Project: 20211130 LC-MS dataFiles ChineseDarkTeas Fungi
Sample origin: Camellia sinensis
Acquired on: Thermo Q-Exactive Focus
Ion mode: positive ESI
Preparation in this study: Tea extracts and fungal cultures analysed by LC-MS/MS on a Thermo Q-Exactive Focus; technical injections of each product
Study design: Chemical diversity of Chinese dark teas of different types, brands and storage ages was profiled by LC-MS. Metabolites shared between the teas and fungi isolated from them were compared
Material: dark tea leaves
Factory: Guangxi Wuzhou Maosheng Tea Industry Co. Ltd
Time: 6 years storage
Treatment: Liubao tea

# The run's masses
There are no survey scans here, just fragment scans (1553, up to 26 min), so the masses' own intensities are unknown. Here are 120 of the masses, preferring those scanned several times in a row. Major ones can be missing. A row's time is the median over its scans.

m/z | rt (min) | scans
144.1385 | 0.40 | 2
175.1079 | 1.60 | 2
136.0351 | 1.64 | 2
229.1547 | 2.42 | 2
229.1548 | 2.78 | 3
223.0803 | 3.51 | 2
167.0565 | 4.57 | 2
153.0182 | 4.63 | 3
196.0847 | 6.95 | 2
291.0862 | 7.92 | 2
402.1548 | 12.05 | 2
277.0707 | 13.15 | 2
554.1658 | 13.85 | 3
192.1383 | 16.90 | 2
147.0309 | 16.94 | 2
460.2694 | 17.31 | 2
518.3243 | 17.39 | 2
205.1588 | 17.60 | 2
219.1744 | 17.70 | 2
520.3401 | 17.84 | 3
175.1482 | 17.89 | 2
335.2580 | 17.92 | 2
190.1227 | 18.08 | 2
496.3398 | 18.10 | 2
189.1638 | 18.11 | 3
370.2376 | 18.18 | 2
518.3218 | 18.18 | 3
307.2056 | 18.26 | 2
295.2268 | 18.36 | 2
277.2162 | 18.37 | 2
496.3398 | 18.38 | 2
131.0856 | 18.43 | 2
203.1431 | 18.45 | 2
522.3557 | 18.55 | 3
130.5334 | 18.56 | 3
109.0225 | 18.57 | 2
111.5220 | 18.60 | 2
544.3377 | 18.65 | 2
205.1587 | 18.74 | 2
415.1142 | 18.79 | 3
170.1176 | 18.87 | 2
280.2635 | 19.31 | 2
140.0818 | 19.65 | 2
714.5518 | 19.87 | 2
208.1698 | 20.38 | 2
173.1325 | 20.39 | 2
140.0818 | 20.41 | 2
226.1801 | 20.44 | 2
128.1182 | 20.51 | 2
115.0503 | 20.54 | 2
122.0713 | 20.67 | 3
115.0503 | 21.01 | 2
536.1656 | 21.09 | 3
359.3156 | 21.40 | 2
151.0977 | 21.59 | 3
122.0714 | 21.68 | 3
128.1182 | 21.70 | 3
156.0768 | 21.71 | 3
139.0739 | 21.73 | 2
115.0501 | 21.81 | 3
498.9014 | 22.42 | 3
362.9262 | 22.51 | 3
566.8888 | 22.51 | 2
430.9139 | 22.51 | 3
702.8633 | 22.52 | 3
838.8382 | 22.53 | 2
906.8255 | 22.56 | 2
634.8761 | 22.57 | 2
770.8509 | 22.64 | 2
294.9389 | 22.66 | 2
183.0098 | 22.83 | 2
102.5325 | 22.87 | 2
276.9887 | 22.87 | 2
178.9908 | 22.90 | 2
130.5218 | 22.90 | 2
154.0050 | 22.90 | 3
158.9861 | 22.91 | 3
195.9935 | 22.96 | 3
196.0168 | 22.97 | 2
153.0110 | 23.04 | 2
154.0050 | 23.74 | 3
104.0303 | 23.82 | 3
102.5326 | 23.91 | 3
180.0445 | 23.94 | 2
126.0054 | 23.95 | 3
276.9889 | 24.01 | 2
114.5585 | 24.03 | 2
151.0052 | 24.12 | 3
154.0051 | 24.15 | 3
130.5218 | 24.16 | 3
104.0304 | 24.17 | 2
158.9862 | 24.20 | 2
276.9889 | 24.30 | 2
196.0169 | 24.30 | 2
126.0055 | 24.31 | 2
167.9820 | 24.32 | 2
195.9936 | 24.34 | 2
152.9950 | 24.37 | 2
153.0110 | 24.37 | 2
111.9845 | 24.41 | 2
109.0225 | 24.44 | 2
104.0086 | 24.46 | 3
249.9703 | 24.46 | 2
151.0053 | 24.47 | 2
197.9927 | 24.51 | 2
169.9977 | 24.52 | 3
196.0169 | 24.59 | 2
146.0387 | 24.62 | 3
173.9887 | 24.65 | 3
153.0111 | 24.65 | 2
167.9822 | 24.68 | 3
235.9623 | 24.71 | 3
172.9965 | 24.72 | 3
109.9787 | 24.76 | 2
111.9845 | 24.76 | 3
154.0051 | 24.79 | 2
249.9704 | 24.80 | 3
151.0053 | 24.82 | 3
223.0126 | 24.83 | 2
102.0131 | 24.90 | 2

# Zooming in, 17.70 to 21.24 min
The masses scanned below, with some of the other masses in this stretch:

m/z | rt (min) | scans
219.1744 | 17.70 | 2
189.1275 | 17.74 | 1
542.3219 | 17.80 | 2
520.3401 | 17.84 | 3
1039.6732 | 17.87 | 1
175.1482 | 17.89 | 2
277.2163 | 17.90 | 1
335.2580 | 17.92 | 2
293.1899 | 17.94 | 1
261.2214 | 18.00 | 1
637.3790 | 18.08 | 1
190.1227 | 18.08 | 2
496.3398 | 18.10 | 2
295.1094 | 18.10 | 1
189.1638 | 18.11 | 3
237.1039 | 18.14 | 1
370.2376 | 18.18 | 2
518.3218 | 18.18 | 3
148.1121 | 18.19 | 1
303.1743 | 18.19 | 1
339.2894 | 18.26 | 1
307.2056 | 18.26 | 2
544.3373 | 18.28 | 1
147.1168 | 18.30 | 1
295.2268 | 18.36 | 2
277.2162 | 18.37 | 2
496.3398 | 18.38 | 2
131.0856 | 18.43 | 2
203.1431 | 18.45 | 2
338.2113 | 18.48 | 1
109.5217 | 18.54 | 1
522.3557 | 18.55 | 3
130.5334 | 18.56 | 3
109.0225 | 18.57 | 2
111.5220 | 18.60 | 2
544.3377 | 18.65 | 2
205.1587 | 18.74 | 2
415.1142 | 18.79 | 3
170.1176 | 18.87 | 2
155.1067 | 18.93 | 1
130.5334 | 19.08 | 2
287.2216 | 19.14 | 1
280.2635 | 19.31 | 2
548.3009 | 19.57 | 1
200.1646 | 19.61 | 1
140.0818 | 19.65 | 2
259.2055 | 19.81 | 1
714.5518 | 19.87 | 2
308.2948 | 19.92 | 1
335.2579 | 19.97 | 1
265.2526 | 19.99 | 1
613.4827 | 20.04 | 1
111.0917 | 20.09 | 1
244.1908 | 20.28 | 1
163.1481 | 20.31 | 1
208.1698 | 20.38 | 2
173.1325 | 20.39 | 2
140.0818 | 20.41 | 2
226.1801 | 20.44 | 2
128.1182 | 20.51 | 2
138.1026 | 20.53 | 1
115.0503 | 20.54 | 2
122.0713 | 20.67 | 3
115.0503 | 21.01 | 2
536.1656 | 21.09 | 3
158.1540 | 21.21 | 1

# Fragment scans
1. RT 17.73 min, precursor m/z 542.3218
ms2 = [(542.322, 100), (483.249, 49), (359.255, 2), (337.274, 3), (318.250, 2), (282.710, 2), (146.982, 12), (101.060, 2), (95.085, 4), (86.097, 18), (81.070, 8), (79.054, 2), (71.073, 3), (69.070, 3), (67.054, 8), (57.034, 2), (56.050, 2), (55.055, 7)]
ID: Neutral losses: C3H9N to 483.249. Probably LPC 18:2, C26H50NO7P, as [M+Na]+. Confidence 0.83.

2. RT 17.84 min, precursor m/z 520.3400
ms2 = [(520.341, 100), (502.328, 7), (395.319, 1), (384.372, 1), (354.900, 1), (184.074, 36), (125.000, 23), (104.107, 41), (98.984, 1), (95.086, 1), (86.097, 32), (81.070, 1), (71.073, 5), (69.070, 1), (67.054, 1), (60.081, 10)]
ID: Appears at about the same time as scan 1, and the two masses fit one molecule, C26H50NO7P, as [M+Na]+ there and [M+H]+ here. [M+H]+ of LPC 18:2, C26H50NO7P (rule-based lipid annotation).

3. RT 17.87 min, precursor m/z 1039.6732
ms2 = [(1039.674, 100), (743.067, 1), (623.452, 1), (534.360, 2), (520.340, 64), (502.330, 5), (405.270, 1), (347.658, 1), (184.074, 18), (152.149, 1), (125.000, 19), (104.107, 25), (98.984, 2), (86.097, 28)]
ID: Comes out with scan 1, and together they fit one molecule, C26H50NO7P, as [M+Na]+ there and [2M+H]+ here. So this ion is probably C52H101N2O14P2+.

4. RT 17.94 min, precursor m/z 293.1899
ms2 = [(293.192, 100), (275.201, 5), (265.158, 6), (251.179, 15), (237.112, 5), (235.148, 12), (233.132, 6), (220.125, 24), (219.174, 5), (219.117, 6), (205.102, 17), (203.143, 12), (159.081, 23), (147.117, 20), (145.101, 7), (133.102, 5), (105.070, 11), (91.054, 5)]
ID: Neutral losses: C2H4 to 265.158, C2H2O to 251.179. Fragments with one fitting formula: 147.117 C11H15+, 145.101 C11H13+, 133.102 C10H13+, 105.070 C8H9+, 91.054 C7H7+. Possible markers: 91.054 (benzyl or tropylium). Candidate ion formulas, none certain: C21H25O+, score 0.84. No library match.

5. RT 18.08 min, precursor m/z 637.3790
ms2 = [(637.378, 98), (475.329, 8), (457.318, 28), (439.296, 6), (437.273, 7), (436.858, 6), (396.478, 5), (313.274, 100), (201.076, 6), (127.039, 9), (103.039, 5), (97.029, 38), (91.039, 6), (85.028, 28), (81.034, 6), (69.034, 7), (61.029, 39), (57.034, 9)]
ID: Neutral losses: C12H20O10 to 313.274. Tentative composition C31H57O13+.

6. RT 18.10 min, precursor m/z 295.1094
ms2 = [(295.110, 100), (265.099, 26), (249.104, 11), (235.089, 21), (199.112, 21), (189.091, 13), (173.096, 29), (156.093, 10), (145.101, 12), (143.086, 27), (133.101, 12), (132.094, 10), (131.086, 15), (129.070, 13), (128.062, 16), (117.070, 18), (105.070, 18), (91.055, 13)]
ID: Neutral losses: CH2O to 265.099, CH2O2 to 249.104, C2H4O2 to 235.089. Tentative composition C16H20ClO3+. Confidence 0.71.

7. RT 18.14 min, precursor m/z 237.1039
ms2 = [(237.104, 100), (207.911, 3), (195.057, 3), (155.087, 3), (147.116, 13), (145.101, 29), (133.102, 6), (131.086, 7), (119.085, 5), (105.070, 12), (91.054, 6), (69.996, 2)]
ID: Neutral losses: C3H6 to 195.057. Fragments with one fitting formula: 145.101 C11H13+, 133.102 C10H13+, 131.086 C10H11+, 105.070 C8H9+, 91.054 C7H7+. Possible markers: 91.054 (benzyl or tropylium). Formula: undetermined. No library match.

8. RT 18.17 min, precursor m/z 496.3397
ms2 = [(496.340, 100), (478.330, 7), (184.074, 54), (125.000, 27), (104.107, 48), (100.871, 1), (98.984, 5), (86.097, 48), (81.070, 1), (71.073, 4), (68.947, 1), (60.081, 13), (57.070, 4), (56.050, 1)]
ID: Lipid: LPC 16:0 (C24H50NO7P, [M+H]+).

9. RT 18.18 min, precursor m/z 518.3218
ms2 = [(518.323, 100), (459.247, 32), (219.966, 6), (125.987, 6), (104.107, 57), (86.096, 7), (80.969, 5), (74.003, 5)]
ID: Elutes with scan 8, and the two masses fit one molecule, C24H50NO7P, as [M+H]+ there and [M+Na]+ here. Probably LPC 16:0, C24H50NO7P, as [M+Na]+. Confidence 0.71.

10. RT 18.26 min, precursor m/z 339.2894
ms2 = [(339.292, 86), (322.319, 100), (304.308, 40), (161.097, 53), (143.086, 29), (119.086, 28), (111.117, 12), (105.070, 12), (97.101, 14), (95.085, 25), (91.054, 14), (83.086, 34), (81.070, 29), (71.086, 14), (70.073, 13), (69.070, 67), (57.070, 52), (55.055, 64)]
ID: The ion is C21H39O3+. Confidence 0.96.

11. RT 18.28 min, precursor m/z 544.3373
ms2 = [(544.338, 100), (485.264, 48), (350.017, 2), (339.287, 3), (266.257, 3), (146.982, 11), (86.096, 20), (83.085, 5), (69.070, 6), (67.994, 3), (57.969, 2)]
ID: Neutral losses: C3H9N to 485.264. Ion C26H52NNaO7P+, likely [M+Na]+ of C26H52NO7P; structure open. Confidence 0.98.

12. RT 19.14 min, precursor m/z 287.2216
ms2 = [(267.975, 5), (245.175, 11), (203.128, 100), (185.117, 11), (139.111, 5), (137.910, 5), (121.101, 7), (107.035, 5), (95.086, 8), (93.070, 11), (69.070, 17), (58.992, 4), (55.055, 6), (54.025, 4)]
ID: Ion C16H31O4+, likely [M+H]+ of C16H30O4; structure open. Confidence 0.96.

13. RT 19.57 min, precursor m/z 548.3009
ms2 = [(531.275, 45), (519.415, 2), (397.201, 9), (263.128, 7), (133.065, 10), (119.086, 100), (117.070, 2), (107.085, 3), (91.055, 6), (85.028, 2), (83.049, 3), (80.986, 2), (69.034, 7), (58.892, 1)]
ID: Tentative composition C33H42NO6+. Confidence 0.90.

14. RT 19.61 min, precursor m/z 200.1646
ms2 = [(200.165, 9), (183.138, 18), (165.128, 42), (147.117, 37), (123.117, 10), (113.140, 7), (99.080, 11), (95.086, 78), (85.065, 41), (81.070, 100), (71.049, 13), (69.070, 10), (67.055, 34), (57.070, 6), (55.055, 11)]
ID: The ion is C11H22NO2+. Confidence 0.98.

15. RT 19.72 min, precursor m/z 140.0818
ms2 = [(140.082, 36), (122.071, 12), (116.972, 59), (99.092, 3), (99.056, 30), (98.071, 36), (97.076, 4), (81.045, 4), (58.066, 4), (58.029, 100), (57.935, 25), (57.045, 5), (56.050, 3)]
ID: The ion is C6H10N3O+. Confidence 1.00.

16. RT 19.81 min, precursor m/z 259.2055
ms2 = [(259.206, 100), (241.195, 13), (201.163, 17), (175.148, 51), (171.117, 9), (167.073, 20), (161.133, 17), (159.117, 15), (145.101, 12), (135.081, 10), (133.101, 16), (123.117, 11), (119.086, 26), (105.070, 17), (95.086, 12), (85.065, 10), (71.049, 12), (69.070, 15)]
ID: The ion is C18H27O+. Confidence 1.00.

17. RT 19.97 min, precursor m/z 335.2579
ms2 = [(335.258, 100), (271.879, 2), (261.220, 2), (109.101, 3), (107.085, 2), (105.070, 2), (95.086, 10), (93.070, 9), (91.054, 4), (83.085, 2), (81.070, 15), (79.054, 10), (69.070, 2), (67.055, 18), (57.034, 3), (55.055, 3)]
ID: The ion is C21H35O3+. Confidence 1.00.

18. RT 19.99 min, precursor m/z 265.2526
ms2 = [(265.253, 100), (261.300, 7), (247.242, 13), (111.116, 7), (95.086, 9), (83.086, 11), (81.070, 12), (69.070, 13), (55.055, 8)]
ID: The ion is C18H33O+. Confidence 1.00.

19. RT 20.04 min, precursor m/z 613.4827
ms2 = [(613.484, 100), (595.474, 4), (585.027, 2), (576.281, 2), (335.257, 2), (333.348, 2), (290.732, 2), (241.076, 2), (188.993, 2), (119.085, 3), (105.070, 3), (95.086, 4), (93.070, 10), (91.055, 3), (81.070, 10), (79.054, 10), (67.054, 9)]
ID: The ion is C39H65O5+. Confidence 0.99.

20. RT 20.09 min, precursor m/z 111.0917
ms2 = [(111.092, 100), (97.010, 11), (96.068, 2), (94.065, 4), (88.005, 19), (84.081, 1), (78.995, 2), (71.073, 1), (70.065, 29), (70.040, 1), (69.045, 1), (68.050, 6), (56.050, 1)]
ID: The ion is C6H11N2+. Confidence 1.00.

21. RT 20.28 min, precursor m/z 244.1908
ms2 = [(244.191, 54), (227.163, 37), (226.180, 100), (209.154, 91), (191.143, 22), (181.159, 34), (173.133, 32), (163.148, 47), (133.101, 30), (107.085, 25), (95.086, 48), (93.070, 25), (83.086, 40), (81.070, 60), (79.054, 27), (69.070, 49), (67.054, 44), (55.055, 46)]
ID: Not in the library, but it fragments like Brassylic acid (O=C(O)CCCCCCCCCCCC(=O)O) offset by -0.9840 = +HN -O. Formula C13H25NO3, [M+H]+. Most simply O replaced by NH (such as acid to amide), position undetermined. The link is tentative.

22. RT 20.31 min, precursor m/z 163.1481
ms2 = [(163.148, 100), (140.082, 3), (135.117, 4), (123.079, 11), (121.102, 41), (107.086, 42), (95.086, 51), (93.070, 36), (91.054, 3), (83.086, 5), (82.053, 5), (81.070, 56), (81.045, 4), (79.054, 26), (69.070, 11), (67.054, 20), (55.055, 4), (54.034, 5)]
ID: The ion is C12H19+. Confidence 0.99.

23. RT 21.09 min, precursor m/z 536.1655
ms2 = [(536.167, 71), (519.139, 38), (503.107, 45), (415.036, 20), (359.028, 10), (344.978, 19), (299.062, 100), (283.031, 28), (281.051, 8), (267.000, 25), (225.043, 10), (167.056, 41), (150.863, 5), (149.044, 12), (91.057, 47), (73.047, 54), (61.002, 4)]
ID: Reads as siloxane background ion. Confidence 0.95.

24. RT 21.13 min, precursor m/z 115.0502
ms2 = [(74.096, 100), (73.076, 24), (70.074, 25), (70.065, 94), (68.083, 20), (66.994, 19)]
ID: Tentative composition C4H7N2O2+. This scan alone may not settle the call.

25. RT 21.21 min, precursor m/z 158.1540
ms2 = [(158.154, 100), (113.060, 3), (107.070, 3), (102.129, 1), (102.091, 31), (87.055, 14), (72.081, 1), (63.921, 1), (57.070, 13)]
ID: Neutral losses: C4H8 to 102.091. Ion C9H20NO+, likely [M+H]+ of C9H19NO; structure open. Confidence 0.77.

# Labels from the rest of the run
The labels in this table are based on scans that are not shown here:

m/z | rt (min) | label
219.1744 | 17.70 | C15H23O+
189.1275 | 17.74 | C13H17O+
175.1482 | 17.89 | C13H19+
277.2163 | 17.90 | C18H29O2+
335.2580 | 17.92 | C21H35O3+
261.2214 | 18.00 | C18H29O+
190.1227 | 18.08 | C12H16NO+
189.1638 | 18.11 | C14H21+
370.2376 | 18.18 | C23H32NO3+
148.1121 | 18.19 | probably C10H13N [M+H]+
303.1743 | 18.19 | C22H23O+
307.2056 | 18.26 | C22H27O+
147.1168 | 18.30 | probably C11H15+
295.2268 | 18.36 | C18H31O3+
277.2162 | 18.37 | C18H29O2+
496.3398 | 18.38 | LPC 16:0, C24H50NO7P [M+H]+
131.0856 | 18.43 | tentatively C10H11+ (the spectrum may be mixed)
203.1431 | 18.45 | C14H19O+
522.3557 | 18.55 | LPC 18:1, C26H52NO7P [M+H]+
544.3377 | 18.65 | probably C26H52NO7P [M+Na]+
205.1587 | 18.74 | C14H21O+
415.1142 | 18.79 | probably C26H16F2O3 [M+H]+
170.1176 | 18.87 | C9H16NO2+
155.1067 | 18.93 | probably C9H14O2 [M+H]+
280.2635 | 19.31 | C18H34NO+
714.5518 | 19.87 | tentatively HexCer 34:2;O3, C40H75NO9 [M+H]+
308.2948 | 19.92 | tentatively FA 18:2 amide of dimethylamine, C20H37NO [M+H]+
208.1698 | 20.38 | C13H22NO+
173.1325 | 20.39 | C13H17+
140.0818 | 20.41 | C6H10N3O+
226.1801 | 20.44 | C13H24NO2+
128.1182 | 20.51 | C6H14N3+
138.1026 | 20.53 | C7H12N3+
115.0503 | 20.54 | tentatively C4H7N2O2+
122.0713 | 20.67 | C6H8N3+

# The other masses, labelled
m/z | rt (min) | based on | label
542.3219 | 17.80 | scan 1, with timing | probably [M+Na]+ of the molecule that gives 520.3401 (LPC 18:2)
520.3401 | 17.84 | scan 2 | LPC 18:2, C26H50NO7P [M+H]+
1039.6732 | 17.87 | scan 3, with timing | probably [2M+H]+ of the molecule that gives 520.3401 (LPC 18:2)
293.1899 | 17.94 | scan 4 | unknown
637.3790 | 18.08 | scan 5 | tentatively C31H57O13+
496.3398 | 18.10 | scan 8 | LPC 16:0, C24H50NO7P [M+H]+
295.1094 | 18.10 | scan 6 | tentatively C16H20ClO3+
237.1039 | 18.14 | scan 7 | unknown
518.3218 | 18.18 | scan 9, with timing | probably [M+Na]+ of the molecule that gives 496.3398 (LPC 16:0)
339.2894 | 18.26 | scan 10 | C21H39O3+
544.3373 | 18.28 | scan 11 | probably C26H52NO7P [M+Na]+
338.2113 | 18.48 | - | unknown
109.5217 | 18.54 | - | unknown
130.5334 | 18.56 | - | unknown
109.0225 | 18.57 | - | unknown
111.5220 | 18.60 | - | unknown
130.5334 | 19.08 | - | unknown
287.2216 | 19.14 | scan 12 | probably C16H30O4 [M+H]+
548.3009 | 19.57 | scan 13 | tentatively C33H42NO6+
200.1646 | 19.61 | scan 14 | C11H22NO2+
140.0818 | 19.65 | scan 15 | C6H10N3O+
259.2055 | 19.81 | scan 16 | C18H27O+
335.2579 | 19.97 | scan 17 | C21H35O3+
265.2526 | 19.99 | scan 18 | C18H33O+
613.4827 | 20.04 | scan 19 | C39H65O5+
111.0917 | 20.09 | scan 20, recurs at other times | C6H11N2+ (perhaps background, or a peak's tail)
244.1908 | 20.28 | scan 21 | probably C13H25NO3 [M+H]+
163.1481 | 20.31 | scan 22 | C12H19+
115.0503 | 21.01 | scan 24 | tentatively C4H7N2O2+
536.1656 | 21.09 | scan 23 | probably a siloxane background ion
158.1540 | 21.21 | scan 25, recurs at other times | probably C9H19NO [M+H]+ (perhaps background, or a peak's tail)

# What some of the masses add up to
- At 17.84 min, 3 masses probably come from one molecule, LPC 18:2 (C26H50NO7P): 520.3401 [M+H]+, 542.3219 [M+Na]+ and 1039.6732 [2M+H]+.
- At 18.10 min, 2 masses probably come from one molecule, LPC 16:0 (C24H50NO7P): 496.3398 [M+H]+ and 518.3218 [M+Na]+.